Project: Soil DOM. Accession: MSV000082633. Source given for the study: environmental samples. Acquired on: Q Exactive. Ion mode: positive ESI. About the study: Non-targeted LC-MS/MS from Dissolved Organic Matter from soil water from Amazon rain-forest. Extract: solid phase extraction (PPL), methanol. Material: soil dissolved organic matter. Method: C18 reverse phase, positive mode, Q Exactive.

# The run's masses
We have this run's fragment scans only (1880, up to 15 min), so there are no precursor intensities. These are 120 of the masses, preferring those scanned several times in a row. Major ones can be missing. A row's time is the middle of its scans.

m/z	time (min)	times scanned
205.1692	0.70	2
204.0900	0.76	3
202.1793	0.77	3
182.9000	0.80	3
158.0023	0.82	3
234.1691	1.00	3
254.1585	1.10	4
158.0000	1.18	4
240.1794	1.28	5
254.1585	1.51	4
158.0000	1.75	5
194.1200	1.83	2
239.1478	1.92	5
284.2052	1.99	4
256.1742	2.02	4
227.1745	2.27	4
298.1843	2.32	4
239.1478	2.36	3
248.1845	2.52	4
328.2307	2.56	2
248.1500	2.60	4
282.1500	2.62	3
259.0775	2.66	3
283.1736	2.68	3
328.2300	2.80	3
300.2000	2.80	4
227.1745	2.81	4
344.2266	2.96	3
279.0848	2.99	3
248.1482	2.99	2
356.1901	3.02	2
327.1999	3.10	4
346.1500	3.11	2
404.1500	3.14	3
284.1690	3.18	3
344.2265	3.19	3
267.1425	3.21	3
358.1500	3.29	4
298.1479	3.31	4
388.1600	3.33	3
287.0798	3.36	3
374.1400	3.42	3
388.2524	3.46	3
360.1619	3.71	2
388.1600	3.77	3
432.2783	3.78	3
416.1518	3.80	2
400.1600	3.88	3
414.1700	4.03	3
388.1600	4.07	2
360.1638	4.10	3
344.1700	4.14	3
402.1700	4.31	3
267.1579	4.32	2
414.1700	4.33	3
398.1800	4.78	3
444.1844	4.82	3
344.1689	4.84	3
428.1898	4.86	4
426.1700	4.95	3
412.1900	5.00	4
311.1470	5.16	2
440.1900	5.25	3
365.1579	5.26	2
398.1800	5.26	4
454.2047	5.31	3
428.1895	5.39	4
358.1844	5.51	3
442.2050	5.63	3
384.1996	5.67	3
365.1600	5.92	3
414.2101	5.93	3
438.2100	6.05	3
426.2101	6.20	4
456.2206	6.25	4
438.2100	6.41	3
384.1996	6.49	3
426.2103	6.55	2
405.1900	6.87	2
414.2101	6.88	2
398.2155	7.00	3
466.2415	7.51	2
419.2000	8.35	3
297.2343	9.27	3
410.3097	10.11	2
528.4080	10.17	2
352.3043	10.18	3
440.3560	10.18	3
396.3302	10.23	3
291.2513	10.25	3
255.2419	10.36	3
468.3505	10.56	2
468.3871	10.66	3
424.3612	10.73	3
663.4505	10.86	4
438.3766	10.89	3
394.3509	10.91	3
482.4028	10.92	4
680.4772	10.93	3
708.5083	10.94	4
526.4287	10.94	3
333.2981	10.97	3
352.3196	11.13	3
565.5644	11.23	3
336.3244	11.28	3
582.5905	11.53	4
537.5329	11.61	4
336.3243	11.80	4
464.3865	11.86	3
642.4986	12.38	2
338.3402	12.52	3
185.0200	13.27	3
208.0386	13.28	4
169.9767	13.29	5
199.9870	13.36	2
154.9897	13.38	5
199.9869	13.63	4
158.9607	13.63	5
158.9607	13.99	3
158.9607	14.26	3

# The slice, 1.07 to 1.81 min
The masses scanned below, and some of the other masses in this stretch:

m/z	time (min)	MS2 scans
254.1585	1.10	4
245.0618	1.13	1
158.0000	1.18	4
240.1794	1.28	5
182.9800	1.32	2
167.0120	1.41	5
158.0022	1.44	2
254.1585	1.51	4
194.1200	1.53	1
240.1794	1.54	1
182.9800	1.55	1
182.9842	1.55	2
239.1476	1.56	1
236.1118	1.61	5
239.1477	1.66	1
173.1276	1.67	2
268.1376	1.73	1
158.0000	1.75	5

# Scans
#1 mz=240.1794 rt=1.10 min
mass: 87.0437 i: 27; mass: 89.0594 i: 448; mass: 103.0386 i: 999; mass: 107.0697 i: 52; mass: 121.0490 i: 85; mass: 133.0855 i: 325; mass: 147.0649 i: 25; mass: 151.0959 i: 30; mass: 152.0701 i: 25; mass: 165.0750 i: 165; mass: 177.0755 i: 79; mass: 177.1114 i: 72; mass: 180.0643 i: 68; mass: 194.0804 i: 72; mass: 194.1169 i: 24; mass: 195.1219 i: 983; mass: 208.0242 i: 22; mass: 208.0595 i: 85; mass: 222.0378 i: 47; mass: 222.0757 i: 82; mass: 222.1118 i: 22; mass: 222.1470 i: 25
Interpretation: Likely formula C10H22O5 ([M+NH4]+, ion C10H26NO5+).
Peak formulas, by exact mass: 89.0594: C4H9O2+; 103.0386: C4H7O3+; 107.0697: C4H11O3+; 121.0490: C4H9O4+; 177.1114: C8H17O4+; 195.1219: C8H19O5+ (C2H7N lost)

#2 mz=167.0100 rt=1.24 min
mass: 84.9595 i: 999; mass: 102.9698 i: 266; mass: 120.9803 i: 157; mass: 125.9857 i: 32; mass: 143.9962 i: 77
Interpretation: Likely calcium adduct ion: CaC3H8N2O2Na+.

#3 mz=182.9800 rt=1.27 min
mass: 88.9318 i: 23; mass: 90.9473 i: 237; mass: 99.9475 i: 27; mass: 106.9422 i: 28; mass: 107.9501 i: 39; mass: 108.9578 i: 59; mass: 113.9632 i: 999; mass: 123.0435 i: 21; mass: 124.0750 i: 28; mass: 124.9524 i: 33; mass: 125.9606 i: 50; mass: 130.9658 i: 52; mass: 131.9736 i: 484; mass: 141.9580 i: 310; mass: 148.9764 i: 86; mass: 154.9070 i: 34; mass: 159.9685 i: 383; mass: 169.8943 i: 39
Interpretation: Reads as inorganic or metal-containing ion.

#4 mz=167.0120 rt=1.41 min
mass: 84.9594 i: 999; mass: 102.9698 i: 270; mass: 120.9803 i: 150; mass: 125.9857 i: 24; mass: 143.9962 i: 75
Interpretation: Reads as inorganic or metal-containing ion.

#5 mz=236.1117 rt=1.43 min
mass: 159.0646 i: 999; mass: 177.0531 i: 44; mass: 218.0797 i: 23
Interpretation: Likely triacetin, CC(=O)OCC(COC(C)=O)OC(C)=O (C9H14O6, [M+NH4]+).
Peak formulas, by exact mass: 159.0646: C7H11O4+ (C2H7NO2 lost)
Structure candidates for C9H14O6 [M+NH4]+, most likely first: triacetin, CC(=O)OCC(COC(C)=O)OC(C)=O (0.80); 1,1-diacetyloxypropan-2-yl acetate, CC(=O)OC(C)C(OC(C)=O)OC(C)=O (0.04); none of these (0.16)

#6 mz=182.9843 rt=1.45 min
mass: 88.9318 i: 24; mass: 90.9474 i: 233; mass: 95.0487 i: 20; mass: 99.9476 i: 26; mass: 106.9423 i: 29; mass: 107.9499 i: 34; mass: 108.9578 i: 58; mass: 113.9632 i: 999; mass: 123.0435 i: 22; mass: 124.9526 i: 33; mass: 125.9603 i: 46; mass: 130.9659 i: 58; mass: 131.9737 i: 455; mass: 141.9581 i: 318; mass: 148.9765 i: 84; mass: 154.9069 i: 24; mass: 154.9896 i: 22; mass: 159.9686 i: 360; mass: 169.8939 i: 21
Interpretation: Reads as inorganic or metal-containing ion.

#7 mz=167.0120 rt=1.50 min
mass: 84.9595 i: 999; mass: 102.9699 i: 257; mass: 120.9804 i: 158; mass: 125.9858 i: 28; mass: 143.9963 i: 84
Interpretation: Reads as inorganic or metal-containing ion.

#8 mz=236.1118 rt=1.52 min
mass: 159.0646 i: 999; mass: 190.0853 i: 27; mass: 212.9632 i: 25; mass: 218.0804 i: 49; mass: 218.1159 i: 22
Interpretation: Likely triacetin, CC(=O)OCC(COC(C)=O)OC(C)=O (C9H14O6, [M+NH4]+).
Peak formulas, by exact mass: 159.0646: C7H11O4+ (C2H7NO2 lost)
Structure candidates for C9H14O6 [M+NH4]+, most likely first: triacetin, CC(=O)OCC(COC(C)=O)OC(C)=O (0.81); 1,1-diacetyloxypropan-2-yl acetate, CC(=O)OC(C)C(OC(C)=O)OC(C)=O (0.04); none of these (0.15)

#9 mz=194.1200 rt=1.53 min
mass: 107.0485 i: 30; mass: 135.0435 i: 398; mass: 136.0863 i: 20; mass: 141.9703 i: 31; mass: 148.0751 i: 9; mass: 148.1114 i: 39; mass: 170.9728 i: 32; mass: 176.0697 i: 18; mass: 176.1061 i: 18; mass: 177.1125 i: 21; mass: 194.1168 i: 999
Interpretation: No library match. No formula scored well.

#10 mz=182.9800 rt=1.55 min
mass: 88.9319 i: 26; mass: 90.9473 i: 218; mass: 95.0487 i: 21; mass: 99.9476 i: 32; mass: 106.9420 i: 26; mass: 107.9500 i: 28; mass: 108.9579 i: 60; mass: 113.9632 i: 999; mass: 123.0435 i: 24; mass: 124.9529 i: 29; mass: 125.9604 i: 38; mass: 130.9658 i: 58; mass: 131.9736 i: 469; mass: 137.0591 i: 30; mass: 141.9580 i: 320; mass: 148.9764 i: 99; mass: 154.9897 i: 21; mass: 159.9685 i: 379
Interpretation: Reads as inorganic or metal-containing ion.

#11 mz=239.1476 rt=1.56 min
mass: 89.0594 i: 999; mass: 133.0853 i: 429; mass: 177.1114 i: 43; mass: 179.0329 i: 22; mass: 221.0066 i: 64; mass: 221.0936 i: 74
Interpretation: Likely pentaethylene glycol, OCCOCCOCCOCCOCCO (C10H22O6, [M+H]+).
Peak formulas, by exact mass: 89.0594: C4H9O2+; 133.0853: C6H13O3+; 177.1114: C8H17O4+ (C2H6O2 lost)
Structure candidates for C10H22O6 [M+H]+, most likely first: pentaethylene glycol, OCCOCCOCCOCCOCCO (0.83); none of these (0.17)

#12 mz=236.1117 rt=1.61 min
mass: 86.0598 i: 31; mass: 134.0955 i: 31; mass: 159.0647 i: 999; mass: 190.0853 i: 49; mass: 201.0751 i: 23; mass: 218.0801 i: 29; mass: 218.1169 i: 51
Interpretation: Likely triacetin, CC(=O)OCC(COC(C)=O)OC(C)=O (C9H14O6, [M+NH4]+).
Peak formulas, by exact mass: 159.0647: C7H11O4+ (C2H7NO2 lost)
Structure candidates for C9H14O6 [M+NH4]+, most likely first: triacetin, CC(=O)OCC(COC(C)=O)OC(C)=O (0.81); 1,1-diacetyloxypropan-2-yl acetate, CC(=O)OC(C)C(OC(C)=O)OC(C)=O (0.04); none of these (0.15)

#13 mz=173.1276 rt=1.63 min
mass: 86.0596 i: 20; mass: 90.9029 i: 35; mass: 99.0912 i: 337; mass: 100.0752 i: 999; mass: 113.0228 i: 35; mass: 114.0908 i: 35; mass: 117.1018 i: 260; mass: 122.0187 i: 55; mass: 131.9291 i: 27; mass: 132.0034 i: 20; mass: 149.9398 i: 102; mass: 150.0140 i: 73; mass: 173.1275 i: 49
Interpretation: [M+H]+ of C8H16N2O2; best candidate, uncertain: N-[2-(propanoylamino)ethyl]propanamide, CCC(=O)NCCNC(=O)CC.
Peak formulas, by exact mass: 99.0912: C5H11N2+ (C3H6O2 lost); 100.0752: C5H10NO+ (C3H7NO lost); 117.1018: C5H13N2O+ (C3H4O lost); 173.1275: C8H17N2O2+ (precursor)
Structure candidates for C8H16N2O2 [M+H]+, most likely first: N-[2-(propanoylamino)ethyl]propanamide, CCC(=O)NCCNC(=O)CC (0.51); none of these (0.49)

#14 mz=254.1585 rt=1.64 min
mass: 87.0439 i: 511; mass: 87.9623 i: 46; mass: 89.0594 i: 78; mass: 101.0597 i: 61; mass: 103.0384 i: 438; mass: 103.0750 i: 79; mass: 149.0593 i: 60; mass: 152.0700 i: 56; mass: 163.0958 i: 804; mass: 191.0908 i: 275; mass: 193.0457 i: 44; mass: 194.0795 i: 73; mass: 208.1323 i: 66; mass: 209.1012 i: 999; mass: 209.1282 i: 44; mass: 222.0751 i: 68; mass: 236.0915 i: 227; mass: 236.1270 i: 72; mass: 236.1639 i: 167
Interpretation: Likely formula C10H20O6 ([M+NH4]+, ion C10H24NO6+).
Peak formulas, by exact mass: 87.0439: C4H7O2+; 89.0594: C4H9O2+; 101.0597: C5H9O2+; 103.0384: C4H7O3+; 103.0750: C5H11O2+; 152.0700: C8H10NO2+; 163.0958: C7H15O4+ (C3H9NO2 lost); 191.0908: C8H15O5+; 209.1012: C8H17O6+ (C2H7N lost)
Structure candidates for C10H20O6 [M+NH4]+, most likely first: ethyl 2-[2-[2-(2-hydroxyethoxy)ethoxy]ethoxy]acetate, CCOC(=O)COCCOCCOCCO (0.23); none of these (0.77)

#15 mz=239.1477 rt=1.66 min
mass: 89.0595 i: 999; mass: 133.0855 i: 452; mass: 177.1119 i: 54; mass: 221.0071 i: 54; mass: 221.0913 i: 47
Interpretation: Likely pentaethylene glycol, OCCOCCOCCOCCOCCO (C10H22O6, [M+H]+). Class: Organooxygen compounds.
Peak formulas, by exact mass: 89.0595: C4H9O2+; 133.0855: C6H13O3+; 177.1119: C8H17O4+ (C2H6O2 lost)
Structure candidates for C10H22O6 [M+H]+, most likely first: pentaethylene glycol, OCCOCCOCCOCCOCCO (0.84); none of these (0.16)

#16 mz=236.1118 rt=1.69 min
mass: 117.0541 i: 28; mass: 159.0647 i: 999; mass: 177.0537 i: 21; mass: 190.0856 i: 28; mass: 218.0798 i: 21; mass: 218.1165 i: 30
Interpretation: Likely triacetin, CC(=O)OCC(COC(C)=O)OC(C)=O (C9H14O6, [M+NH4]+).
Peak formulas, by exact mass: 159.0647: C7H11O4+ (C2H7NO2 lost)
Structure candidates for C9H14O6 [M+NH4]+, most likely first: triacetin, CC(=O)OCC(COC(C)=O)OC(C)=O (0.81); 1,1-diacetyloxypropan-2-yl acetate, CC(=O)OC(C)C(OC(C)=O)OC(C)=O (0.04); none of these (0.15)

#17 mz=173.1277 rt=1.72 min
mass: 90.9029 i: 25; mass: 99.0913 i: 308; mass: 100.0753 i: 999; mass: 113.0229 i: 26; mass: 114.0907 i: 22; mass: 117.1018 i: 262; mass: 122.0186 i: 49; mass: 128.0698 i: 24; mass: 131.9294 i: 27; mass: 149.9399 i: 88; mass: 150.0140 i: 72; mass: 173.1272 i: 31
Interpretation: [M+H]+ of C8H16N2O2; best candidate, uncertain: N-[2-(propanoylamino)ethyl]propanamide, CCC(=O)NCCNC(=O)CC.
Peak formulas, by exact mass: 99.0913: C5H11N2+ (C3H6O2 lost); 100.0753: C5H10NO+ (C3H7NO lost); 117.1018: C5H13N2O+ (C3H4O lost); 173.1272: C8H17N2O2+ (precursor)
Structure candidates for C8H16N2O2 [M+H]+, most likely first: N-[2-(propanoylamino)ethyl]propanamide, CCC(=O)NCCNC(=O)CC (0.51); none of these (0.49)

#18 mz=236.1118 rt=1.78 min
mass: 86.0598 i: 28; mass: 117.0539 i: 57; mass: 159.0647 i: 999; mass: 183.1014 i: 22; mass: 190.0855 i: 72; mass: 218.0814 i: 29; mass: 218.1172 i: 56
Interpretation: Likely triacetin, CC(=O)OCC(COC(C)=O)OC(C)=O (C9H14O6, [M+NH4]+).
Peak formulas, by exact mass: 117.0539: C5H9O3+; 159.0647: C7H11O4+ (C2H7NO2 lost)
Structure candidates for C9H14O6 [M+NH4]+, most likely first: triacetin, CC(=O)OCC(COC(C)=O)OC(C)=O (0.81); 1,1-diacetyloxypropan-2-yl acetate, CC(=O)OC(C)C(OC(C)=O)OC(C)=O (0.04); none of these (0.15)

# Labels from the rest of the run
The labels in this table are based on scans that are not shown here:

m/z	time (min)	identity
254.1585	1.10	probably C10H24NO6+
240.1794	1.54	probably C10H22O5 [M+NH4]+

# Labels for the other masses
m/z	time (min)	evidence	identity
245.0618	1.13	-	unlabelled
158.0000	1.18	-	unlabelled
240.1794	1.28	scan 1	probably C10H22O5 [M+NH4]+
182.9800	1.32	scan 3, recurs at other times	probably an inorganic or metal-containing ion (perhaps background, or a peak's tail)
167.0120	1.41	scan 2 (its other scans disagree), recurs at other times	probably a calcium adduct ion (perhaps background, or a peak's tail)
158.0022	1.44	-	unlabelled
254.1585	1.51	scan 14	probably C10H20O6 [M+NH4]+
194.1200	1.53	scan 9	unlabelled
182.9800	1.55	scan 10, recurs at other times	probably an inorganic or metal-containing ion (perhaps background, or a peak's tail)
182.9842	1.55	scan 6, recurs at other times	probably an inorganic or metal-containing ion (perhaps background, or a peak's tail)
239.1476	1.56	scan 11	likely pentaethylene glycol, C10H22O6 [M+H]+, usually a lab contaminant
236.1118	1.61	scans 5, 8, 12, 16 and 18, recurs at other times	likely triacetin, C9H14O6 [M+NH4]+ (perhaps background, or a peak's tail)
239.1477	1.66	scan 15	likely pentaethylene glycol, C10H22O6 [M+H]+, usually a lab contaminant
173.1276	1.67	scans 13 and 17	tentatively N-[2-(propanoylamino)ethyl]propanamide, C8H16N2O2 [M+H]+, usually a lab contaminant
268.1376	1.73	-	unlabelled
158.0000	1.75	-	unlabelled